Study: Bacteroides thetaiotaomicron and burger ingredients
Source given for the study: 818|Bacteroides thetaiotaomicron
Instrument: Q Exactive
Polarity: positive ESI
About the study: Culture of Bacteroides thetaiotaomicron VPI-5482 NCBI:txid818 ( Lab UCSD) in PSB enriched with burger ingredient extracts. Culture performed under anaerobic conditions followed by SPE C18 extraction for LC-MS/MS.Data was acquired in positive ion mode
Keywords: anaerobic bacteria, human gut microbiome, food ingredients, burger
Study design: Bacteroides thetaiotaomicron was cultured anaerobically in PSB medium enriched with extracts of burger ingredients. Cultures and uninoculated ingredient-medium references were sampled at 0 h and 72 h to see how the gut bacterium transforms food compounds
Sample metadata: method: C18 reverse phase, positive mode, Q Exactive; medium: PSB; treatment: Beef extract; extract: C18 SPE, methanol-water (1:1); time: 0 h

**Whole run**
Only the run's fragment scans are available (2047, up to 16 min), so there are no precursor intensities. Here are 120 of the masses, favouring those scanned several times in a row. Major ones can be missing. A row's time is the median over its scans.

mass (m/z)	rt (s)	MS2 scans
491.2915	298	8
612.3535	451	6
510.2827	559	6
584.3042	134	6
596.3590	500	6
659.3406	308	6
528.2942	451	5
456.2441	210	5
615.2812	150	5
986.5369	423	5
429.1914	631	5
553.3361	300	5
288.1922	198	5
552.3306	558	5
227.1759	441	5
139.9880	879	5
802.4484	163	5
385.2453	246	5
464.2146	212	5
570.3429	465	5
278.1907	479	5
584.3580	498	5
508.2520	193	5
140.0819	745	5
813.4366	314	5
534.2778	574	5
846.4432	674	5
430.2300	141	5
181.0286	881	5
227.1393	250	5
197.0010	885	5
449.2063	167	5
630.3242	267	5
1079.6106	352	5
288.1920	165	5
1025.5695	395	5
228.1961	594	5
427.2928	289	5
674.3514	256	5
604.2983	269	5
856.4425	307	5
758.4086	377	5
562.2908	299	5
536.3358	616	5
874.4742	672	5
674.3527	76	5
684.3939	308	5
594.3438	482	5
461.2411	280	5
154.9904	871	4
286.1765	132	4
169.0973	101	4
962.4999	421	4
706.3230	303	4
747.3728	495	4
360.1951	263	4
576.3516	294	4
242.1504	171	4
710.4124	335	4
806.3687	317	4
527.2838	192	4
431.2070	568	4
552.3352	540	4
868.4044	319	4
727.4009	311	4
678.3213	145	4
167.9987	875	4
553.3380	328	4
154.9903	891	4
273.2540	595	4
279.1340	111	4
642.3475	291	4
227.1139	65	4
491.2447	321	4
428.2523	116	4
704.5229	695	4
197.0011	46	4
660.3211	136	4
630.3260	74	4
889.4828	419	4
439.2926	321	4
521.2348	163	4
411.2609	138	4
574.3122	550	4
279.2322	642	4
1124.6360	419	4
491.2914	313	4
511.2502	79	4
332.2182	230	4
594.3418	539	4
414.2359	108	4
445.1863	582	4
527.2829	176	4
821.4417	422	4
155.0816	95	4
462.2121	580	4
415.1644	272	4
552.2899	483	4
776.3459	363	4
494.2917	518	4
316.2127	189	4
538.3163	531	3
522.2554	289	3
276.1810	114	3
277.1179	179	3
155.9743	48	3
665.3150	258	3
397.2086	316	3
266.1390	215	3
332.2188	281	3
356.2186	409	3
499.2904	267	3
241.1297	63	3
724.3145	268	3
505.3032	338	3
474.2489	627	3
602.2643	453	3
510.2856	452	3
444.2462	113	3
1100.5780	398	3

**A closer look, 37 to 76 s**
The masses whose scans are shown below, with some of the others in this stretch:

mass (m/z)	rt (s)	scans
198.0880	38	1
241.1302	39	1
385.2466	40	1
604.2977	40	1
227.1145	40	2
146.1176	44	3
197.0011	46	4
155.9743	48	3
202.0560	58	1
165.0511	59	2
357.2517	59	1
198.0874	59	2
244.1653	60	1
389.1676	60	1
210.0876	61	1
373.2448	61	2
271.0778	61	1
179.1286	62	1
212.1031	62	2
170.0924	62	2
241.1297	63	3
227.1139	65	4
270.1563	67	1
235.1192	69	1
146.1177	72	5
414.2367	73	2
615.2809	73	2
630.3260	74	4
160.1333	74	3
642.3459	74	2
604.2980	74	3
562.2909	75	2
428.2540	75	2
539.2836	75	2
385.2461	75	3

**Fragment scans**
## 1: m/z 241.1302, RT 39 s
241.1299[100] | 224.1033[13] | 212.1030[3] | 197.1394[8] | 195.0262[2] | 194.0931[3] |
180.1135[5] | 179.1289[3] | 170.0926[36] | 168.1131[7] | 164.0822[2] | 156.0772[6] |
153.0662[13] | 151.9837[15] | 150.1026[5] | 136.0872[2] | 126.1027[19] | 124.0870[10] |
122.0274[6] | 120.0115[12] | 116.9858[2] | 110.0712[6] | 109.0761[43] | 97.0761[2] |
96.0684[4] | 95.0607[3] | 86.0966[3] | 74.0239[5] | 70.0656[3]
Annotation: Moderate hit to Anserine, Cn1cncc1CC(NC(=O)CCN)C(=O)O; C10H16N4O3 as [M+H]+. The formula is firmer than the structure. (Organic acids and derivatives / Peptidomimetics).
Assigned peaks: 95.0607 = C5H7N2+ | 97.0761 = C5H9N2+ | 109.0761 = C6H9N2+ | 110.0712 = C5H8N3+ | 124.0870 = C6H10N3+ | 126.1027 = C6H12N3+ | 136.0872 = C7H10N3+ | 150.1026 = C8H12N3+ loss of C2H5NO3 | 153.0662 = C7H9N2O2+ loss of C3H8N2O | 168.1131 = C8H14N3O+ loss of C2H3NO2 | 170.0926 = C7H12N3O2+ loss of C3H5NO | 179.1289 = C9H15N4+ loss of CH2O3 | 180.1135 = C9H14N3O+ loss of CH3NO2 | 194.0931 = C9H12N3O2+ loss of CH5NO | 197.1394 = C9H17N4O+ loss of CO2 | 212.1030 = C9H14N3O3+ loss of CH3N | 224.1033 = C10H14N3O3+ loss of NH3 | 241.1299 = C10H17N4O3+ precursor

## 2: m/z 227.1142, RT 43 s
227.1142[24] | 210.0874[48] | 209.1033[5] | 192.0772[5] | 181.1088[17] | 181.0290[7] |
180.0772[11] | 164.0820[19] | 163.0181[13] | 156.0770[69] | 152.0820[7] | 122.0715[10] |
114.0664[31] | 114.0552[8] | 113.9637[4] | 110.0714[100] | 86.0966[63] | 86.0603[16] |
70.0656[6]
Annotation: Level 3: C9H14N4O3 | [M+H]+ | Carnosine or isomer | NCCC(=O)NC(Cc1c[nH]cn1)C(=O)O.
Assigned peaks: 110.0714 = C5H8N3+ | 122.0715 = C6H8N3+ | 152.0820 = C7H10N3O+ loss of C2H5NO2 | 156.0770 = C6H10N3O2+ loss of C3H5NO | 164.0820 = C8H10N3O+ loss of CH5NO2 | 180.0772 = C8H10N3O2+ loss of CH5NO | 181.1088 = C8H13N4O+ loss of CH2O2 | 192.0772 = C9H10N3O2+ loss of H2O + NH3 | 209.1033 = C9H13N4O2+ loss of H2O | 210.0874 = C9H12N3O3+ loss of NH3 | 227.1142 = C9H15N4O3+ precursor

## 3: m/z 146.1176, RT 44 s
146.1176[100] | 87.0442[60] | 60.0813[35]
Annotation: The ion is C7H16NO2+. Estimated probability 1.00.
Assigned peaks: 60.0813 = C3H10N+ loss of C4H6O2 | 87.0442 = C4H7O2+ loss of C3H9N | 146.1176 = C7H16NO2+ precursor

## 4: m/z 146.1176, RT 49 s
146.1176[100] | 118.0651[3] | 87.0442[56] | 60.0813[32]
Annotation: The ion is C7H16NO2+. Estimated probability 1.00.
Assigned peaks: 60.0813 = C3H10N+ loss of C4H6O2 | 87.0442 = C4H7O2+ loss of C3H9N | 146.1176 = C7H16NO2+ precursor
Structure candidates for C7H16NO2 [M]+, most likely first: Deoxycarnitine, C[N+](C)(C)CCCC(=O)O (0.22) | Acetylcholine, CC(=O)OCC[N+](C)(C)C (0.22) | other (0.56)

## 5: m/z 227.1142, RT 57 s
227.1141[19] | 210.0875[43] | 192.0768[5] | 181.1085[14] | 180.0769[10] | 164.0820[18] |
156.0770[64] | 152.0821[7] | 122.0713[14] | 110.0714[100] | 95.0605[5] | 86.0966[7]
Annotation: [M+H]+ of Carnosine (C9H14N4O3); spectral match. NCCC(=O)NC(Cc1c[nH]cn1)C(=O)O. (Organic acids and derivatives > Peptidomimetics).
Assigned peaks: 95.0605 = C5H7N2+ | 110.0714 = C5H8N3+ histidine immonium | 122.0713 = C6H8N3+ | 152.0821 = C7H10N3O+ loss of C2H5NO2 | 156.0770 = C6H10N3O2+ (*NC(Cc1c[nH]cn1)C(=O)O) | 164.0820 = C8H10N3O+ loss of CH5NO2 | 180.0769 = C8H10N3O2+ loss of CH5NO | 181.1085 = C8H13N4O+ loss of CH2O2 | 192.0768 = C9H10N3O2+ loss of H2O + NH3 | 210.0875 = C9H12N3O3+ loss of NH3 | 227.1141 = C9H15N4O3+ precursor

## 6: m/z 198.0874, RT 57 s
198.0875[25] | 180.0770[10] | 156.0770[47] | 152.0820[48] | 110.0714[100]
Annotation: Level 2: N-Acetylhistidine | C8H11N3O3 | [M+H]+ | CC(=O)NC(Cc1cnc[nH]1)C(=O)O.
Assigned peaks: 110.0714 = C5H8N3+ histidine immonium | 152.0820 = C7H10N3O+ loss of CH2O2 | 156.0770 = C6H10N3O2+ loss of C2H2O | 180.0770 = C8H10N3O2+ loss of H2O | 198.0875 = C8H12N3O3+ precursor

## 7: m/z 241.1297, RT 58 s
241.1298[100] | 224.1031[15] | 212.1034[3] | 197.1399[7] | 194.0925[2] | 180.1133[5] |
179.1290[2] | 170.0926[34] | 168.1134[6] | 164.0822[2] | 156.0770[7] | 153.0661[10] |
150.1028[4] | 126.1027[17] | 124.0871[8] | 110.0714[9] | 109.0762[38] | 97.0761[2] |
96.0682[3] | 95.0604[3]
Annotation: C10H16N4O3, seen as [M+H]+. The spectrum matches Anserine, Cn1cncc1CC(NC(=O)CCN)C(=O)O (MSI level 2). Class: Organic acids and derivatives > Peptidomimetics.
Assigned peaks: 95.0604 = C5H7N2+ (*Cc1cncn1C) | 97.0761 = C5H9N2+ (*Cc1cncn1C) | 109.0762 = C6H9N2+ | 110.0714 = C5H8N3+ histidine immonium | 124.0871 = C6H10N3+ | 126.1027 = C6H12N3+ | 150.1028 = C8H12N3+ loss of C2H5NO3 | 153.0661 = C7H9N2O2+ (*C(Cc1cncn1C)C(=O)O) | 168.1134 = C8H14N3O+ loss of C2H3NO2 | 170.0926 = C7H12N3O2+ (*NC(Cc1cncn1C)C(=O)O) | 179.1290 = C9H15N4+ loss of CH2O3 | 180.1133 = C9H14N3O+ loss of CH3NO2 | 194.0925 = C9H12N3O2+ loss of CH5NO | 197.1399 = C9H17N4O+ loss of CO2 | 212.1034 = C9H14N3O3+ loss of CH3N | 224.1031 = C10H14N3O3+ loss of NH3 | 241.1298 = C10H17N4O3+ precursor

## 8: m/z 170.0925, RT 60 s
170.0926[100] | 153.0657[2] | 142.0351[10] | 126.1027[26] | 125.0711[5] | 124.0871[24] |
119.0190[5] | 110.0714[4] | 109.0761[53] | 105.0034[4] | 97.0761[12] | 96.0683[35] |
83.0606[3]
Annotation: The ion is C7H12N3O2+. Possibly formed in the source. Estimated probability 1.00.
Assigned peaks: 83.0606 = C4H7N2+ loss of C3H5NO2 | 97.0761 = C5H9N2+ loss of C2H3NO2 | 109.0761 = C6H9N2+ loss of CH3NO2 | 110.0714 = C5H8N3+ loss of C2H4O2 | 124.0871 = C6H10N3+ loss of CH2O2 | 125.0711 = C6H9N2O+ loss of CH3NO | 126.1027 = C6H12N3+ loss of CO2 | 153.0657 = C7H9N2O2+ loss of NH3 | 170.0926 = C7H12N3O2+ precursor

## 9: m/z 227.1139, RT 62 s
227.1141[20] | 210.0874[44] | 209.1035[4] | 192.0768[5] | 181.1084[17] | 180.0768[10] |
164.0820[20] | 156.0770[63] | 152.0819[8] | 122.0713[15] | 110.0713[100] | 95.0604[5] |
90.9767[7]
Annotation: C9H14N4O3, seen as [M+H]+. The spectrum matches Carnosine, NCCC(=O)NC(Cc1c[nH]cn1)C(=O)O (MSI level 2).
Assigned peaks: 95.0604 = C5H7N2+ | 110.0713 = C5H8N3+ histidine immonium | 122.0713 = C6H8N3+ | 152.0819 = C7H10N3O+ loss of C2H5NO2 | 156.0770 = C6H10N3O2+ (*NC(Cc1c[nH]cn1)C(=O)O) | 164.0820 = C8H10N3O+ loss of CH5NO2 | 180.0768 = C8H10N3O2+ loss of CH5NO | 181.1084 = C8H13N4O+ loss of CH2O2 | 192.0768 = C9H10N3O2+ loss of H2O + NH3 | 209.1035 = C9H13N4O2+ loss of H2O | 210.0874 = C9H12N3O3+ loss of NH3 | 227.1141 = C9H15N4O3+ precursor

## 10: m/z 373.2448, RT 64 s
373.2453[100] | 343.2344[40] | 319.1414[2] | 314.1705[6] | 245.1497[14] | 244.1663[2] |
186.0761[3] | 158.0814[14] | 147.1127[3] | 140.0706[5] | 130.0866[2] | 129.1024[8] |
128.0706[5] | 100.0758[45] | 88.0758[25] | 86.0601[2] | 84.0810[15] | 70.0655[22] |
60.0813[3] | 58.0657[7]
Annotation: The ion is C17H33N4O5+. Estimated probability 0.93.
Assigned peaks: 58.0657 = C3H8N+ | 60.0813 = C3H10N+ | 70.0655 = C4H8N+ | 84.0810 = C5H10N+ | 86.0601 = C4H8NO+ | 88.0758 = C4H10NO+ | 100.0758 = C5H10NO+ | 128.0706 = C6H10NO2+ | 129.1024 = C6H13N2O+ | 130.0866 = C6H12NO2+ | 140.0706 = C7H10NO2+ | 147.1127 = C6H15N2O2+ | 158.0814 = C7H12NO3+ | 186.0761 = C8H12NO4+ | 244.1663 = C11H22N3O3+ | 245.1497 = C11H21N2O4+ | 314.1705 = C14H24N3O5+ loss of C3H9N | 343.2344 = C16H31N4O4+ loss of CH2O | 373.2453 = C17H33N4O5+ precursor

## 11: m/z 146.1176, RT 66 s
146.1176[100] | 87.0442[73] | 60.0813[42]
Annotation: The ion is C7H16NO2+. Estimated probability 1.00.
Assigned peaks: 60.0813 = C3H10N+ loss of C4H6O2 | 87.0442 = C4H7O2+ loss of C3H9N | 146.1176 = C7H16NO2+ precursor
Structure candidates for C7H16NO2 [M]+, most likely first: Deoxycarnitine, C[N+](C)(C)CCCC(=O)O (0.22) | Acetylcholine, CC(=O)OCC[N+](C)(C)C (0.22) | other (0.56)

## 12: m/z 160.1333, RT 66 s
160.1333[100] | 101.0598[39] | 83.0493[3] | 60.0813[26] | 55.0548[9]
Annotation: The ion is C8H18NO2+. Estimated probability 1.00.
Assigned peaks: 55.0548 = C4H7+ | 60.0813 = C3H10N+ | 83.0493 = C5H7O+ | 101.0598 = C5H9O2+ loss of C3H9N | 160.1333 = C8H18NO2+ precursor

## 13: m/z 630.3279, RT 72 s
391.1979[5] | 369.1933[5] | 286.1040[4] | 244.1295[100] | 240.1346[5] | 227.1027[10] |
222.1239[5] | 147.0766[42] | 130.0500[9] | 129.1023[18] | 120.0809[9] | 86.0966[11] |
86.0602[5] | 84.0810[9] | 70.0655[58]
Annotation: Likely formula C30H43N7O8 ([M+H]+, ion C30H44N7O8+). Estimated probability 0.98. Class: Polypeptides.
Assigned peaks: 70.0655 = C4H8N+ | 84.0810 = C5H10N+ | 86.0602 = C4H8NO+ | 86.0966 = C5H12N+ | 120.0809 = C8H10N+ | 129.1023 = C6H13N2O+ | 130.0500 = C5H8NO3+ | 147.0766 = C5H11N2O3+ | 222.1239 = C11H16N3O2+ | 227.1027 = C10H15N2O4+ | 240.1346 = C11H18N3O3+ | 244.1295 = C10H18N3O4+ | 369.1933 = C20H25N4O3+ | 391.1979 = C19H27N4O5+
Structure candidates for C30H43N7O8 [M+H]+, most likely first: NCCCCC(NC(=O)C1CCC(=O)N1)C(=O)NC(Cc1ccccc1)C(=O)N1CCCC1C(=O)NC(CCC(N)=O)C(=O)O (in silico) (0.23) | other (0.77)

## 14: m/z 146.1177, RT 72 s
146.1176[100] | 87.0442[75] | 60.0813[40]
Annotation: The ion is C7H16NO2+. Estimated probability 1.00.
Assigned peaks: 60.0813 = C3H10N+ loss of C4H6O2 | 87.0442 = C4H7O2+ loss of C3H9N | 146.1176 = C7H16NO2+ precursor
Structure candidates for C7H16NO2 [M]+, most likely first: Deoxycarnitine, C[N+](C)(C)CCCC(=O)O (0.33) | Acetylcholine, CC(=O)OCC[N+](C)(C)C (0.16) | other (0.51)

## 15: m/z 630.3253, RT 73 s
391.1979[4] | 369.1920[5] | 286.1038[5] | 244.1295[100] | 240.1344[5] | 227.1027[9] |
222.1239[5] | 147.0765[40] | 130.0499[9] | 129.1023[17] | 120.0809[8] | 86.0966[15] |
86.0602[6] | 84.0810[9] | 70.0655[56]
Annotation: Likely formula C30H43N7O8 ([M+H]+, ion C30H44N7O8+). Estimated probability 0.98. Class: Polypeptides.
Assigned peaks: 70.0655 = C4H8N+ | 84.0810 = C5H10N+ | 86.0602 = C4H8NO+ | 86.0966 = C5H12N+ | 120.0809 = C8H10N+ | 129.1023 = C6H13N2O+ | 130.0499 = C5H8NO3+ | 147.0765 = C5H11N2O3+ | 222.1239 = C11H16N3O2+ | 227.1027 = C10H15N2O4+ | 240.1344 = C11H18N3O3+ | 244.1295 = C10H18N3O4+ | 286.1038 = C11H16N3O6+ | 391.1979 = C19H27N4O5+
Structure candidates for C30H43N7O8 [M+H]+, most likely first: NCCCCC(NC(=O)C1CCC(=O)N1)C(=O)NC(Cc1ccccc1)C(=O)N1CCCC1C(=O)NC(CCC(N)=O)C(=O)O (in silico) (0.23) | other (0.77)

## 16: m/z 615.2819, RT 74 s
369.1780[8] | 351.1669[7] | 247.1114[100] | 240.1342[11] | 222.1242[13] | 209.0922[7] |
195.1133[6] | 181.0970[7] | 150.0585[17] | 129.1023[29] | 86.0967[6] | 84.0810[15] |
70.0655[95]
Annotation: Likely formula C26H42N6O9S ([M+H]+, ion C26H43N6O9S+). Estimated probability 0.97. Class: Polypeptides.
Assigned peaks: 70.0655 = C4H8N+ | 84.0810 = C5H10N+ | 86.0967 = C5H12N+ | 129.1023 = C6H13N2O+ | 150.0585 = C5H12NO2S+ | 181.0970 = C9H13N2O2+ | 195.1133 = C10H15N2O2+ | 209.0922 = C10H13N2O3+ | 222.1242 = C11H16N3O2+ | 240.1342 = C11H18N3O3+ | 351.1669 = C16H23N4O5+ | 369.1780 = C16H25N4O6+
Structure candidates for C26H42N6O9S [M+H]+, most likely first: CSCCC(NC(=O)C1CCCN1C(=O)C(CCC(=O)O)NC(=O)C(CCCCN)NC(=O)C1CCC(=O)N1)C(=O)O (in silico) (0.21) | other (0.79)

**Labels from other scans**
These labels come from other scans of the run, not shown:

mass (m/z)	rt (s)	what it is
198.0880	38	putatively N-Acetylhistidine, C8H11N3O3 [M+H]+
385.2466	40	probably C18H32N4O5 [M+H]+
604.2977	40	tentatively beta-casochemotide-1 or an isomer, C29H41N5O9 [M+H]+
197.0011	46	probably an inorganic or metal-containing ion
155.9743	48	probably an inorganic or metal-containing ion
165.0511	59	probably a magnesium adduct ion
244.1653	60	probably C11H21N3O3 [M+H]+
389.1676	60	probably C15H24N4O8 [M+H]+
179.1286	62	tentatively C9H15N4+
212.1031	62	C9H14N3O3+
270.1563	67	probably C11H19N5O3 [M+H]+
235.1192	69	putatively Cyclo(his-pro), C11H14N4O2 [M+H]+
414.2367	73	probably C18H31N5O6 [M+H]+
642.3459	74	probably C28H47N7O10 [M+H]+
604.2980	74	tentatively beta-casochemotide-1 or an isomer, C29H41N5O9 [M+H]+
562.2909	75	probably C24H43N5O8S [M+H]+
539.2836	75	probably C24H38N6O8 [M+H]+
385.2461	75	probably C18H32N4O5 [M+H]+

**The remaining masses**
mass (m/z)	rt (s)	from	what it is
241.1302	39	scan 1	tentatively Anserine or an isomer, C10H16N4O3 [M+H]+
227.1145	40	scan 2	tentatively Carnosine or an isomer, C9H14N4O3 [M+H]+
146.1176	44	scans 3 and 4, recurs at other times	C7H16NO2+ (perhaps background, or a peak's tail)
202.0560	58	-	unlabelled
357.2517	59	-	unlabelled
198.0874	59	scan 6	putatively N-Acetylhistidine, C8H11N3O3 [M+H]+
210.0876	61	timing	probably [M+H-NH3]+ of the molecule that gives 227.1139 (putatively Carnosine)
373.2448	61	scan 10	C17H33N4O5+
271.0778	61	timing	probably [M+2Na-H]+ of the molecule that gives 227.1139 (putatively Carnosine)
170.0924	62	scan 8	C7H12N3O2+
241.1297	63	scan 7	putatively Anserine, C10H16N4O3 [M+H]+
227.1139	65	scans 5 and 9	putatively Carnosine, C9H14N4O3 [M+H]+
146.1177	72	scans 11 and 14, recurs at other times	C7H16NO2+ (perhaps background, or a peak's tail)
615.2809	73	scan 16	probably C26H42N6O9S [M+H]+
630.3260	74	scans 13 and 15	probably C30H43N7O8 [M+H]+
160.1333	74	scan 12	C8H18NO2+
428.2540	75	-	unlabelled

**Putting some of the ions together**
- At 65 s, 3 masses probably come from one molecule, putatively Carnosine (C9H14N4O3): 227.1139 [M+H]+, 271.0778 [M+2Na-H]+ and 210.0876 [M+H-NH3]+.